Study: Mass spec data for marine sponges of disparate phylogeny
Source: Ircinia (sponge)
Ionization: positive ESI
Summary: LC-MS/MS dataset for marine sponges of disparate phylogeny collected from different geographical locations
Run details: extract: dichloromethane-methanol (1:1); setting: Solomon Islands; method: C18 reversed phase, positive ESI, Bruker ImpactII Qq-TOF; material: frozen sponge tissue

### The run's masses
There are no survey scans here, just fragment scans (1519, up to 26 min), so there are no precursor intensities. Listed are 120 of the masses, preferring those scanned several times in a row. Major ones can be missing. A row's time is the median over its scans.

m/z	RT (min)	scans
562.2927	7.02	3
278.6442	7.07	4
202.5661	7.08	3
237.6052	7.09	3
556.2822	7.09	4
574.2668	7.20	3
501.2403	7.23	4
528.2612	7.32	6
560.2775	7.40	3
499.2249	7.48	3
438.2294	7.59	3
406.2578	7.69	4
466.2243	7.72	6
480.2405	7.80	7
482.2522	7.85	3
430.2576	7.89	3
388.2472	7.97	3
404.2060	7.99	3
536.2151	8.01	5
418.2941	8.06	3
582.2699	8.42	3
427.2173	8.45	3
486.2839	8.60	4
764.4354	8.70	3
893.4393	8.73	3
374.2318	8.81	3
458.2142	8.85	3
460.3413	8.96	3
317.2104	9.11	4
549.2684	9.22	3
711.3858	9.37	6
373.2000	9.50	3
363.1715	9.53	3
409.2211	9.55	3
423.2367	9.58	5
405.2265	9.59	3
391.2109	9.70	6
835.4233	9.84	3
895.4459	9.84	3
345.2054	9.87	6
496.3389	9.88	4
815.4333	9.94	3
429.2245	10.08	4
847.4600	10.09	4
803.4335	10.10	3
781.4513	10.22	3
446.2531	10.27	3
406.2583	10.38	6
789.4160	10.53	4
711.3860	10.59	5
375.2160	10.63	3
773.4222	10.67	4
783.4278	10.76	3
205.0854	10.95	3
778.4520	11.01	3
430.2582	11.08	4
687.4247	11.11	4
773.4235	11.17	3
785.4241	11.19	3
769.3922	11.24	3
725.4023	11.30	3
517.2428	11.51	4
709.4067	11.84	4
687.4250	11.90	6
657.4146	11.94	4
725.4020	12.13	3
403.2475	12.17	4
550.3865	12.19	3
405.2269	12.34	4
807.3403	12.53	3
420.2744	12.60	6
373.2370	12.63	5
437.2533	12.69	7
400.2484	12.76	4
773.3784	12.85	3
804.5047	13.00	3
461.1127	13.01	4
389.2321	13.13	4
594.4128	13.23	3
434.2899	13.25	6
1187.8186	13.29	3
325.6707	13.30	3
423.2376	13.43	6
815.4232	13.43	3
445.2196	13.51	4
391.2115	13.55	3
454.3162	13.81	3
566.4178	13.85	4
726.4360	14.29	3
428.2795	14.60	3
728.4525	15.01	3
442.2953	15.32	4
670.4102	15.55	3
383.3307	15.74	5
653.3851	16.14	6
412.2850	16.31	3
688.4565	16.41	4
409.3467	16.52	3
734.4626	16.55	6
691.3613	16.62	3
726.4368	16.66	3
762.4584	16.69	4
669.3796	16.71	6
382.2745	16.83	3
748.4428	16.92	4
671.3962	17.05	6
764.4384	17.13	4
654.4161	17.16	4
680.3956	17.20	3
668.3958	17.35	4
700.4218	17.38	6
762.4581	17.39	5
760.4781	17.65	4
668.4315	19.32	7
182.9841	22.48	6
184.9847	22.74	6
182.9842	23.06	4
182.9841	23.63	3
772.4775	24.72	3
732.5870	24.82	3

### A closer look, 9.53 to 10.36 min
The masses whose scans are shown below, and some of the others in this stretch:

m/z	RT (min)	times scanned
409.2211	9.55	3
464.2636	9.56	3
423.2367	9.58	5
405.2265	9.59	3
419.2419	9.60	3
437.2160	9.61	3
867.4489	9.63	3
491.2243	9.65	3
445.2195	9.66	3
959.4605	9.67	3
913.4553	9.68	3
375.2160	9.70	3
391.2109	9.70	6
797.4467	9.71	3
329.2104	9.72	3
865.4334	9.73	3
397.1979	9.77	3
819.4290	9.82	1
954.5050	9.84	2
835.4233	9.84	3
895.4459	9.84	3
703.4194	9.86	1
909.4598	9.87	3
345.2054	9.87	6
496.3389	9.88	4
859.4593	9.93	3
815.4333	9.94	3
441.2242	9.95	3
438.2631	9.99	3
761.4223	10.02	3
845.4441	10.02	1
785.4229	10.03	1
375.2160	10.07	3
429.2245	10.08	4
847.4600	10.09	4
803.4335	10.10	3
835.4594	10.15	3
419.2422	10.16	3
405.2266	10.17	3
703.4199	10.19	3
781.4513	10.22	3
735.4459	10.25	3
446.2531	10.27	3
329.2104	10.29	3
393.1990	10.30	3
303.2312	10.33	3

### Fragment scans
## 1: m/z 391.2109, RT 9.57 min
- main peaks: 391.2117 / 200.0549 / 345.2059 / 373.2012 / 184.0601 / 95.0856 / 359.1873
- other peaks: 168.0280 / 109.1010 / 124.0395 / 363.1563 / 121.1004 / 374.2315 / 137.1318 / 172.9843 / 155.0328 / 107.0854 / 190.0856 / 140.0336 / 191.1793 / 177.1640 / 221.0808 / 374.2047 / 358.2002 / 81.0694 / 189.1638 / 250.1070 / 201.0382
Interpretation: Best ion formula, uncertain: C22H31O6+. Estimated probability 0.64.
Peak formulas, by exact mass: 81.0694: C6H9+; 95.0856: C7H11+; 107.0854: C8H11+; 109.1010: C8H13+; 121.1004: C9H13+; 155.0328: C7H7O4+; 189.1638: C14H21+; 191.1793: C14H23+; 201.0382: C8H9O6+; 221.0808: C12H13O4+; 345.2059: C21H29O4+ (CH2O2 lost); 359.1873: C21H27O5+ (CH4O lost); 373.2012: C22H29O5+ (H2O lost); 391.2117: C22H31O6+ (precursor)

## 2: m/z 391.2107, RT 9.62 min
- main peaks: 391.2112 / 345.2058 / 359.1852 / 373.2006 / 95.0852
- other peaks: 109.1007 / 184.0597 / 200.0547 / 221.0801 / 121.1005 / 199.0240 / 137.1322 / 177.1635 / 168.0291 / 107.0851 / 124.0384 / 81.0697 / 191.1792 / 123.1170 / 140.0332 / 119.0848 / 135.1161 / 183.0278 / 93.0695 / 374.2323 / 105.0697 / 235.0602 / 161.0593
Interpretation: Ion formula C22H31O6+; adduct and structure open. Estimated probability 0.91.
Peak formulas, by exact mass: 81.0697: C6H9+; 93.0695: C7H9+; 95.0852: C7H11+; 105.0697: C8H9+; 107.0851: C8H11+; 109.1007: C8H13+; 119.0848: C9H11+; 121.1005: C9H13+; 123.1170: C9H15+; 135.1161: C10H15+; 161.0593: C10H9O2+; 183.0278: C8H7O5+; 191.1792: C14H23+; 199.0240: C8H7O6+; 221.0801: C12H13O4+; 235.0602: C12H11O5+; 345.2058: C21H29O4+ (CH2O2 lost); 359.1852: C21H27O5+ (CH4O lost); 373.2006: C22H29O5+ (H2O lost); 391.2112: C22H31O6+ (precursor)

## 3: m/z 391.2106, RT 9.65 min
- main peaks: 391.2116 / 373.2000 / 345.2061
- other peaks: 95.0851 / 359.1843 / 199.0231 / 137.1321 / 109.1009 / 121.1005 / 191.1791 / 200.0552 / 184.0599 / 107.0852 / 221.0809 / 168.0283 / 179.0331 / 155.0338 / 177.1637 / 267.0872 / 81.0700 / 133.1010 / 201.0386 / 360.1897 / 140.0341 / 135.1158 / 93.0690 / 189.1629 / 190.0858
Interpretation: Best ion formula, uncertain: C22H31O6+. Estimated probability 0.89.
Peak formulas, by exact mass: 81.0700: C6H9+; 93.0690: C7H9+; 95.0851: C7H11+; 107.0852: C8H11+; 109.1009: C8H13+; 121.1005: C9H13+; 133.1010: C10H13+; 135.1158: C10H15+; 155.0338: C7H7O4+; 179.0331: C9H7O4+; 189.1629: C14H21+; 191.1791: C14H23+; 199.0231: C8H7O6+; 201.0386: C8H9O6+; 221.0809: C12H13O4+; 267.0872: C13H15O6+; 345.2061: C21H29O4+ (CH2O2 lost); 359.1843: C21H27O5+ (CH4O lost); 373.2000: C22H29O5+ (H2O lost); 391.2116: C22H31O6+ (precursor)

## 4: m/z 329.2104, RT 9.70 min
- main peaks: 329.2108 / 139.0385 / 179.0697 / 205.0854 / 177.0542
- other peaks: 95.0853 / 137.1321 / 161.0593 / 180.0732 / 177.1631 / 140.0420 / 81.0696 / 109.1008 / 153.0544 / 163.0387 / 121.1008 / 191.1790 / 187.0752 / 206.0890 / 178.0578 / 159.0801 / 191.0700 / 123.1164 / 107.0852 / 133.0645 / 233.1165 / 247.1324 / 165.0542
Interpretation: Ion formula C21H29O3+; adduct and structure open. Estimated probability 0.97.
Peak formulas, by exact mass: 81.0696: C6H9+; 95.0853: C7H11+; 107.0852: C8H11+; 109.1008: C8H13+; 121.1008: C9H13+; 123.1164: C9H15+; 139.0385: C7H7O3+; 153.0544: C8H9O3+; 159.0801: C11H11O+; 161.0593: C10H9O2+; 163.0387: C9H7O3+; 177.0542: C10H9O3+; 179.0697: C10H11O3+; 187.0752: C12H11O2+; 191.0700: C11H11O3+; 191.1790: C14H23+; 205.0854: C12H13O3+; 329.2108: C21H29O3+ (precursor)

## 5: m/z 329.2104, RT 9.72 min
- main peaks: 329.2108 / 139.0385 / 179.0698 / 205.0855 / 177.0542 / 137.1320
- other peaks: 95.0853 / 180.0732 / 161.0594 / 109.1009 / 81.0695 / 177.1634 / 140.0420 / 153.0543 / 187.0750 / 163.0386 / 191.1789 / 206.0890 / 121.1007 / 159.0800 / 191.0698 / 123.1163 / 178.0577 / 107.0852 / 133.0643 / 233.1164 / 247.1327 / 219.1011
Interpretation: Ion formula C21H29O3+; adduct and structure open. Estimated probability 0.97.
Peak formulas, by exact mass: 81.0695: C6H9+; 95.0853: C7H11+; 107.0852: C8H11+; 109.1009: C8H13+; 121.1007: C9H13+; 123.1163: C9H15+; 139.0385: C7H7O3+; 153.0543: C8H9O3+; 159.0800: C11H11O+; 161.0594: C10H9O2+; 163.0386: C9H7O3+; 177.0542: C10H9O3+; 179.0698: C10H11O3+; 187.0750: C12H11O2+; 191.0698: C11H11O3+; 191.1789: C14H23+; 205.0855: C12H13O3+; 329.2108: C21H29O3+ (precursor)

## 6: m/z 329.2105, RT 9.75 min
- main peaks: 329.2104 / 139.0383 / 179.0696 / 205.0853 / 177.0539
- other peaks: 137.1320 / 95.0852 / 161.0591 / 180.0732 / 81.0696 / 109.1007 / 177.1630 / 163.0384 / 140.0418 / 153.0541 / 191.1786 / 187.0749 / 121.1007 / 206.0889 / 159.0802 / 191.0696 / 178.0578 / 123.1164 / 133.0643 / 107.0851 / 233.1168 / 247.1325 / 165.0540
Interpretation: Ion formula C21H29O3+; adduct and structure open. Estimated probability 0.97.
Peak formulas, by exact mass: 81.0696: C6H9+; 95.0852: C7H11+; 107.0851: C8H11+; 109.1007: C8H13+; 121.1007: C9H13+; 123.1164: C9H15+; 133.0643: C9H9O+; 139.0383: C7H7O3+; 153.0541: C8H9O3+; 159.0802: C11H11O+; 161.0591: C10H9O2+; 163.0384: C9H7O3+; 177.0539: C10H9O3+; 179.0696: C10H11O3+; 187.0749: C12H11O2+; 191.0696: C11H11O3+; 191.1786: C14H23+; 205.0853: C12H13O3+; 329.2104: C21H29O3+ (precursor)

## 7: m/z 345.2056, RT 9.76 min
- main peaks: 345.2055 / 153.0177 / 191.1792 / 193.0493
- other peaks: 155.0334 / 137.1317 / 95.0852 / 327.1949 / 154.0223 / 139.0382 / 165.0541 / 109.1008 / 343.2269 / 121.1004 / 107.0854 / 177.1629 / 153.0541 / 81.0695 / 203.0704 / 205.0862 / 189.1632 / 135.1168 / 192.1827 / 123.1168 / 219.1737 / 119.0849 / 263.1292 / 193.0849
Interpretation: Ion formula C21H29O4+; adduct and structure open. Estimated probability 1.00.
Peak formulas, by exact mass: 81.0695: C6H9+; 95.0852: C7H11+; 107.0854: C8H11+; 109.1008: C8H13+; 121.1004: C9H13+; 135.1168: C10H15+; 139.0382: C7H7O3+; 153.0177: C7H5O4+; 153.0541: C8H9O3+; 155.0334: C7H7O4+; 165.0541: C9H9O3+; 189.1632: C14H21+; 191.1792: C14H23+; 193.0493: C10H9O4+; 203.0704: C12H11O3+; 205.0862: C12H13O3+; 327.1949: C21H27O3+ (H2O lost); 345.2055: C21H29O4+ (precursor)

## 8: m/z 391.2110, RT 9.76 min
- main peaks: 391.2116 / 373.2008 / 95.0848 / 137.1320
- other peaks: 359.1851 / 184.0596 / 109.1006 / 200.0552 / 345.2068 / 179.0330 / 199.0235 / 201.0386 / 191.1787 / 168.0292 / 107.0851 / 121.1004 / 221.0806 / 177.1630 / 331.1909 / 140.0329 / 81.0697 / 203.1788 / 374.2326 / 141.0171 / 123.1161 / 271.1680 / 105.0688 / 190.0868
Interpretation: Ion C22H31O6+, likely [M+H]+ of C22H30O6; structure open. Estimated probability 0.91.
Peak formulas, by exact mass: 81.0697: C6H9+; 95.0848: C7H11+; 105.0688: C8H9+; 107.0851: C8H11+; 109.1006: C8H13+; 121.1004: C9H13+; 123.1161: C9H15+; 141.0171: C6H5O4+; 179.0330: C9H7O4+; 191.1787: C14H23+; 199.0235: C8H7O6+; 201.0386: C8H9O6+; 203.1788: C15H23+; 221.0806: C12H13O4+; 271.1680: C18H23O2+; 331.1909: C20H27O4+ (C2H4O2 lost); 345.2068: C21H29O4+ (CH2O2 lost); 359.1851: C21H27O5+ (CH4O lost); 373.2008: C22H29O5+ (H2O lost); 391.2116: C22H31O6+ (precursor)

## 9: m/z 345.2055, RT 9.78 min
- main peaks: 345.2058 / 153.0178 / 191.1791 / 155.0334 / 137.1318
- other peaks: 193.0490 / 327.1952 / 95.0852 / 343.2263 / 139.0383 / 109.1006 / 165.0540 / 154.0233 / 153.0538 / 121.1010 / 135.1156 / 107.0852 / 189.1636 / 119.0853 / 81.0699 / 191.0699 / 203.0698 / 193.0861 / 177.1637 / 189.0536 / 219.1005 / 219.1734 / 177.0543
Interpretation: Ion formula C21H29O4+; adduct and structure open. Estimated probability 1.00.
Peak formulas, by exact mass: 81.0699: C6H9+; 95.0852: C7H11+; 107.0852: C8H11+; 109.1006: C8H13+; 119.0853: C9H11+; 121.1010: C9H13+; 135.1156: C10H15+; 139.0383: C7H7O3+; 153.0178: C7H5O4+; 153.0538: C8H9O3+; 155.0334: C7H7O4+; 165.0540: C9H9O3+; 177.0543: C10H9O3+; 189.0536: C11H9O3+; 189.1636: C14H21+; 191.0699: C11H11O3+; 191.1791: C14H23+; 193.0490: C10H9O4+; 193.0861: C11H13O3+; 203.0698: C12H11O3+; 219.1005: C13H15O3+; 219.1734: C15H23O+; 327.1952: C21H27O3+ (H2O lost); 345.2058: C21H29O4+ (precursor)

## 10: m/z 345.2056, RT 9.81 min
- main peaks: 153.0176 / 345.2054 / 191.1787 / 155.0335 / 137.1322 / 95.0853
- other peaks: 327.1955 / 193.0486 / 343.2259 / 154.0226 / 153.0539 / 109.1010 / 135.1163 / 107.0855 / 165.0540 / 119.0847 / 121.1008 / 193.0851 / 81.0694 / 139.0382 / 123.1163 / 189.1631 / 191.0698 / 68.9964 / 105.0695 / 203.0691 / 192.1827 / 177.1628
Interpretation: Ion formula C21H29O4+; adduct and structure open. Estimated probability 1.00.
Peak formulas, by exact mass: 68.9964: C3HO2+; 81.0694: C6H9+; 95.0853: C7H11+; 105.0695: C8H9+; 107.0855: C8H11+; 109.1010: C8H13+; 119.0847: C9H11+; 121.1008: C9H13+; 123.1163: C9H15+; 135.1163: C10H15+; 139.0382: C7H7O3+; 153.0176: C7H5O4+; 153.0539: C8H9O3+; 155.0335: C7H7O4+; 165.0540: C9H9O3+; 189.1631: C14H21+; 191.0698: C11H11O3+; 191.1787: C14H23+; 193.0486: C10H9O4+; 193.0851: C11H13O3+; 203.0691: C12H11O3+; 327.1955: C21H27O3+ (H2O lost); 345.2054: C21H29O4+ (precursor)

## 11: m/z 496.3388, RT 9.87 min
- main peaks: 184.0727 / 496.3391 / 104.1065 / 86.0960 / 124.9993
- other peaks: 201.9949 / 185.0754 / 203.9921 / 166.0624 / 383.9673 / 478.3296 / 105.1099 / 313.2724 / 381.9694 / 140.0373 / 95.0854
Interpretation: LPC 16:0, C24H50NO7P, [M+H]+; lysophosphatidylcholine by its class-specific fragments.
Peak formulas, by exact mass: 86.0960: C5H12N+; 104.1065: C5H14NO+; 124.9993: C2H6O4P+; 166.0624: C5H13NO3P+; 184.0727: C5H15NO4P+; 496.3391: C24H51NO7P+ (precursor)

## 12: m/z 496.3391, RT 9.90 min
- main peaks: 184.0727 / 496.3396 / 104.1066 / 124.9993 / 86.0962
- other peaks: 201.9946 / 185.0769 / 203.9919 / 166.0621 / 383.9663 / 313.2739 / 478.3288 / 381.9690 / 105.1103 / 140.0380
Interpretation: Lipid: LPC 16:0 (C24H50NO7P, [M+H]+).
Peak formulas, by exact mass: 86.0962: C5H12N+; 104.1066: C5H14NO+; 124.9993: C2H6O4P+; 166.0621: C5H13NO3P+; 184.0727: C5H15NO4P+; 496.3396: C24H51NO7P+ (precursor)

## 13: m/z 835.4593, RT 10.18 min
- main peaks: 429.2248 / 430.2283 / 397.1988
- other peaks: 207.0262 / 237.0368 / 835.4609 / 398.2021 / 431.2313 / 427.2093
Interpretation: Best ion formula, uncertain: C46H68NaO12+. Estimated probability 0.86.
Peak formulas, by exact mass: 207.0262: C8H8NaO5+; 237.0368: C9H10NaO6+; 835.4609: C46H68NaO12+ (precursor)

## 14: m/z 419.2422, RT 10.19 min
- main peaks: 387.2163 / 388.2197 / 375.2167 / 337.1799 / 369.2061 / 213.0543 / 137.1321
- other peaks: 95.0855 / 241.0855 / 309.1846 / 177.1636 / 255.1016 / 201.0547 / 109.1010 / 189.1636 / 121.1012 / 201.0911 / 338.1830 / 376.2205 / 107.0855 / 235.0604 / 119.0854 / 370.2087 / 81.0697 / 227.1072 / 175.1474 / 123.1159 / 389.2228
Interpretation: Ion C24H35O6+, likely [M+H]+ of C24H34O6; structure open. Estimated probability 0.79.
Peak formulas, by exact mass: 81.0697: C6H9+; 95.0855: C7H11+; 107.0855: C8H11+; 109.1010: C8H13+; 119.0854: C9H11+; 121.1012: C9H13+; 189.1636: C14H21+; 201.0547: C12H9O3+; 201.0911: C13H13O2+; 213.0543: C13H9O3+; 227.1072: C15H15O2+; 235.0604: C12H11O5+; 309.1846: C21H25O2+; 337.1799: C22H25O3+; 369.2061: C23H29O4+; 375.2167: C22H31O5+ (C2H4O lost); 387.2163: C23H31O5+ (CH4O lost)

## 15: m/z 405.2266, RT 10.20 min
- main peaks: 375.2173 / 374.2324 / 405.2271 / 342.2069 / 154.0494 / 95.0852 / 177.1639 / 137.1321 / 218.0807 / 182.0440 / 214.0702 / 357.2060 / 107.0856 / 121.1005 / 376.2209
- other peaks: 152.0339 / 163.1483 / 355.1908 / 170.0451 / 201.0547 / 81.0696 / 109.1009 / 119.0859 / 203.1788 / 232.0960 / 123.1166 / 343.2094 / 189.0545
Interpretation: Mass differences fit CH2O to 375.2173. Small ions: 163.1483 C12H19+, 123.1166 C9H15+, 119.0859 C9H11+, 109.1009 C8H13+, 107.0856 C8H11+, 95.0852 C7H11+, 81.0696 C6H9+. Formula: undetermined. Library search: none.

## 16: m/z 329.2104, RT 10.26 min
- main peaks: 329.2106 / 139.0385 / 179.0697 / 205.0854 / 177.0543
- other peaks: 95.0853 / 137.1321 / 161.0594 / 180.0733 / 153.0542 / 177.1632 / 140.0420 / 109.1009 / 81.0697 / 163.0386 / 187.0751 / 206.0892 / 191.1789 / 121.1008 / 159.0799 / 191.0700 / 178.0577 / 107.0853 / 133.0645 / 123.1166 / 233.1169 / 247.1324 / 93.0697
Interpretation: Ion formula C21H29O3+; adduct and structure open. Estimated probability 0.97.
Peak formulas, by exact mass: 81.0697: C6H9+; 95.0853: C7H11+; 107.0853: C8H11+; 109.1009: C8H13+; 121.1008: C9H13+; 133.0645: C9H9O+; 139.0385: C7H7O3+; 153.0542: C8H9O3+; 159.0799: C11H11O+; 161.0594: C10H9O2+; 163.0386: C9H7O3+; 177.0543: C10H9O3+; 179.0697: C10H11O3+; 187.0751: C12H11O2+; 191.0700: C11H11O3+; 191.1789: C14H23+; 205.0854: C12H13O3+; 329.2106: C21H29O3+ (precursor)

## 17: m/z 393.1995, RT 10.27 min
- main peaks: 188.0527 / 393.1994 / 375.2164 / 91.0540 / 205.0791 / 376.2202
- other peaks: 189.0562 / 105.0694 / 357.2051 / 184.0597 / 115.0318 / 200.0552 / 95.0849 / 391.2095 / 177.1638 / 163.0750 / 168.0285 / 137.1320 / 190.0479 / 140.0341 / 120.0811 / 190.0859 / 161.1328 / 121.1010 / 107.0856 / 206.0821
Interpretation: Ion C24H29N2OS+, likely [M+H]+ of C24H28N2OS; structure open. Estimated probability 0.98.
Peak formulas, by exact mass: 91.0540: C7H7+; 95.0849: C7H11+; 105.0694: C8H9+; 107.0856: C8H11+; 115.0318: C4H7N2S+; 120.0811: C8H10N+; 121.1010: C9H13+; 161.1328: C12H17+; 188.0527: C11H10NS+; 205.0791: C11H13N2S+; 393.1994: C24H29N2OS+ (precursor)

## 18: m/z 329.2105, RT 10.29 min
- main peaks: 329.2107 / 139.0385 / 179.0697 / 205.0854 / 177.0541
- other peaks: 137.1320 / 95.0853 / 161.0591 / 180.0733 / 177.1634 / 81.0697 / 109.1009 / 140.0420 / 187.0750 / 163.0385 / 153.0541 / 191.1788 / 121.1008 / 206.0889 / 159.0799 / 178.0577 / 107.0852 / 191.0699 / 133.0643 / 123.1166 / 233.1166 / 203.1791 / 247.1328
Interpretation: Ion formula C21H29O3+; adduct and structure open. Estimated probability 0.97.
Peak formulas, by exact mass: 81.0697: C6H9+; 95.0853: C7H11+; 107.0852: C8H11+; 109.1009: C8H13+; 121.1008: C9H13+; 133.0643: C9H9O+; 139.0385: C7H7O3+; 153.0541: C8H9O3+; 159.0799: C11H11O+; 161.0591: C10H9O2+; 163.0385: C9H7O3+; 177.0541: C10H9O3+; 179.0697: C10H11O3+; 187.0750: C12H11O2+; 191.0699: C11H11O3+; 191.1788: C14H23+; 205.0854: C12H13O3+; 329.2107: C21H29O3+ (precursor)

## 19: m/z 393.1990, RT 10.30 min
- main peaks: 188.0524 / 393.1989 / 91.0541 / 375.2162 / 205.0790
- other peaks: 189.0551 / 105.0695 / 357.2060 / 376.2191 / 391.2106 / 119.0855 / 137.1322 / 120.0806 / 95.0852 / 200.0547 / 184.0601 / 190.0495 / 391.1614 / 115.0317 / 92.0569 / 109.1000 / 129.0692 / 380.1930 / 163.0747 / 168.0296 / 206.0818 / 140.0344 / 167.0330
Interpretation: Ion C24H29N2OS+, likely [M+H]+ of C24H28N2OS; structure open. Estimated probability 0.98.
Peak formulas, by exact mass: 91.0541: C7H7+; 105.0695: C8H9+; 119.0855: C9H11+; 188.0524: C11H10NS+; 205.0790: C11H13N2S+; 393.1989: C24H29N2OS+ (precursor)

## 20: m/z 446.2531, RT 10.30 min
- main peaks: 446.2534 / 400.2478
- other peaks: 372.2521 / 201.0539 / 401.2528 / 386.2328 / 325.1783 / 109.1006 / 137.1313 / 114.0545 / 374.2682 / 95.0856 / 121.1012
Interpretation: Ion C25H36NO6+, likely [M+H]+ of C25H35NO6; structure open. Estimated probability 0.88.
Peak formulas, by exact mass: 95.0856: C7H11+; 109.1006: C8H13+; 114.0545: C5H8NO2+; 121.1012: C9H13+; 201.0539: C12H9O3+; 325.1783: C21H25O3+; 372.2521: C23H34NO3+ (C2H2O3 lost); 374.2682: C23H36NO3+ (C2O3 lost); 386.2328: C23H32NO4+ (C2H4O2 lost); 400.2478: C24H34NO4+ (CH2O2 lost); 446.2534: C25H36NO6+ (precursor)

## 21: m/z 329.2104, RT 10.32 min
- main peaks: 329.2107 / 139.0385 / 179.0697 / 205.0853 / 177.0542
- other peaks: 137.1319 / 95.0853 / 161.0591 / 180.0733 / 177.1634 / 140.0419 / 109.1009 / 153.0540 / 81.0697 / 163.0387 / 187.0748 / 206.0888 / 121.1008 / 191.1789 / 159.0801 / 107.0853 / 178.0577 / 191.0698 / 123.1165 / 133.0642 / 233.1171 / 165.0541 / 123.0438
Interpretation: Ion formula C21H29O3+; adduct and structure open. Estimated probability 0.97.
Peak formulas, by exact mass: 81.0697: C6H9+; 95.0853: C7H11+; 107.0853: C8H11+; 109.1009: C8H13+; 121.1008: C9H13+; 123.1165: C9H15+; 139.0385: C7H7O3+; 153.0540: C8H9O3+; 159.0801: C11H11O+; 161.0591: C10H9O2+; 163.0387: C9H7O3+; 177.0542: C10H9O3+; 179.0697: C10H11O3+; 187.0748: C12H11O2+; 191.0698: C11H11O3+; 191.1789: C14H23+; 205.0853: C12H13O3+; 329.2107: C21H29O3+ (precursor)

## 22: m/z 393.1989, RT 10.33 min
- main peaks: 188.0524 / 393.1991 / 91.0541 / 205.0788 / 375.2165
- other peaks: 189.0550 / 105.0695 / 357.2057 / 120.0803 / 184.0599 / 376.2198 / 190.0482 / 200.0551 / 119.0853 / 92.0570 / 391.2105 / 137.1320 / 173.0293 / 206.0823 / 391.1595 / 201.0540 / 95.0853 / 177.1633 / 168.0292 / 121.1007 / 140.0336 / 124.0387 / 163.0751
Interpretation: Ion C24H29N2OS+, likely [M+H]+ of C24H28N2OS; structure open. Estimated probability 0.98.
Peak formulas, by exact mass: 91.0541: C7H7+; 105.0695: C8H9+; 120.0803: C8H10N+; 188.0524: C11H10NS+; 205.0788: C11H13N2S+; 393.1991: C24H29N2OS+ (precursor)

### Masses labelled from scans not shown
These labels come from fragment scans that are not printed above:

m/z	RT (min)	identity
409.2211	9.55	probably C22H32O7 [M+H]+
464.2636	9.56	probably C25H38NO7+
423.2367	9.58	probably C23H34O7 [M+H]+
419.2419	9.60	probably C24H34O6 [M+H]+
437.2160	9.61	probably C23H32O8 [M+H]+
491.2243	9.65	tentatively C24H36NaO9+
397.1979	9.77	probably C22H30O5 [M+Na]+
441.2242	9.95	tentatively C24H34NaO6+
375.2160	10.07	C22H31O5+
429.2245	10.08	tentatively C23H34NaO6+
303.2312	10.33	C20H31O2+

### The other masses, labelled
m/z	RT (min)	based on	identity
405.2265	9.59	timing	probably [M+H-H2O]+ of the molecule that gives 423.2367 (C23H34O7)
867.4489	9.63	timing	probably [2M+Na]+ of the molecule that gives 423.2367 (C23H34O7)
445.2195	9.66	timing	probably [M+Na]+ of the molecule that gives 423.2367 (C23H34O7)
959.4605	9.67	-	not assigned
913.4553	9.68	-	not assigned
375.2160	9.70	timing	probably [M+H]+ of the molecule that gives 397.1979 (C22H30O5)
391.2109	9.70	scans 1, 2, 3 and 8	probably C22H30O6 [M+H]+
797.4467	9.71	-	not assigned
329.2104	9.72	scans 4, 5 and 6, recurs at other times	C21H29O3+ (perhaps background, or a peak's tail)
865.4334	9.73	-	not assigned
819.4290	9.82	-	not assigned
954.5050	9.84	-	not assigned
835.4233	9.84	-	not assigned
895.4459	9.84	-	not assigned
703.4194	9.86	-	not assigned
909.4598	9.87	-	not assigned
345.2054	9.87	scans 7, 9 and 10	C21H29O4+
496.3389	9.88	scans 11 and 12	LPC 16:0, C24H50NO7P [M+H]+
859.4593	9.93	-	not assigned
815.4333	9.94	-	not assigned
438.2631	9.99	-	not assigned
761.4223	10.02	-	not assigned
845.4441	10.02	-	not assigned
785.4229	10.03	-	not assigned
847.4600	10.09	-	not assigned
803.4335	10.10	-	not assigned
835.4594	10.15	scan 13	tentatively C46H68NaO12+
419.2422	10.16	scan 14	probably C24H34O6 [M+H]+
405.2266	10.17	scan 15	not assigned
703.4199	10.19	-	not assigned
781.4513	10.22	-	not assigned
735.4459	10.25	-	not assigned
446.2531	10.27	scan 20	probably C25H35NO6 [M+H]+
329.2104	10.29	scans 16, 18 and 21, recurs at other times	C21H29O3+ (perhaps background, or a peak's tail)
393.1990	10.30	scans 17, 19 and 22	probably C24H28N2OS [M+H]+

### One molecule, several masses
- At 9.58 min, 4 masses probably come from one molecule, C23H34O7: 423.2367 [M+H]+, 445.2195 [M+Na]+, 405.2265 [M+H-H2O]+ and 867.4489 [2M+Na]+.
- At 9.77 min, 2 masses probably come from one molecule, C22H30O5: 397.1979 [M+Na]+ and 375.2160 [M+H]+.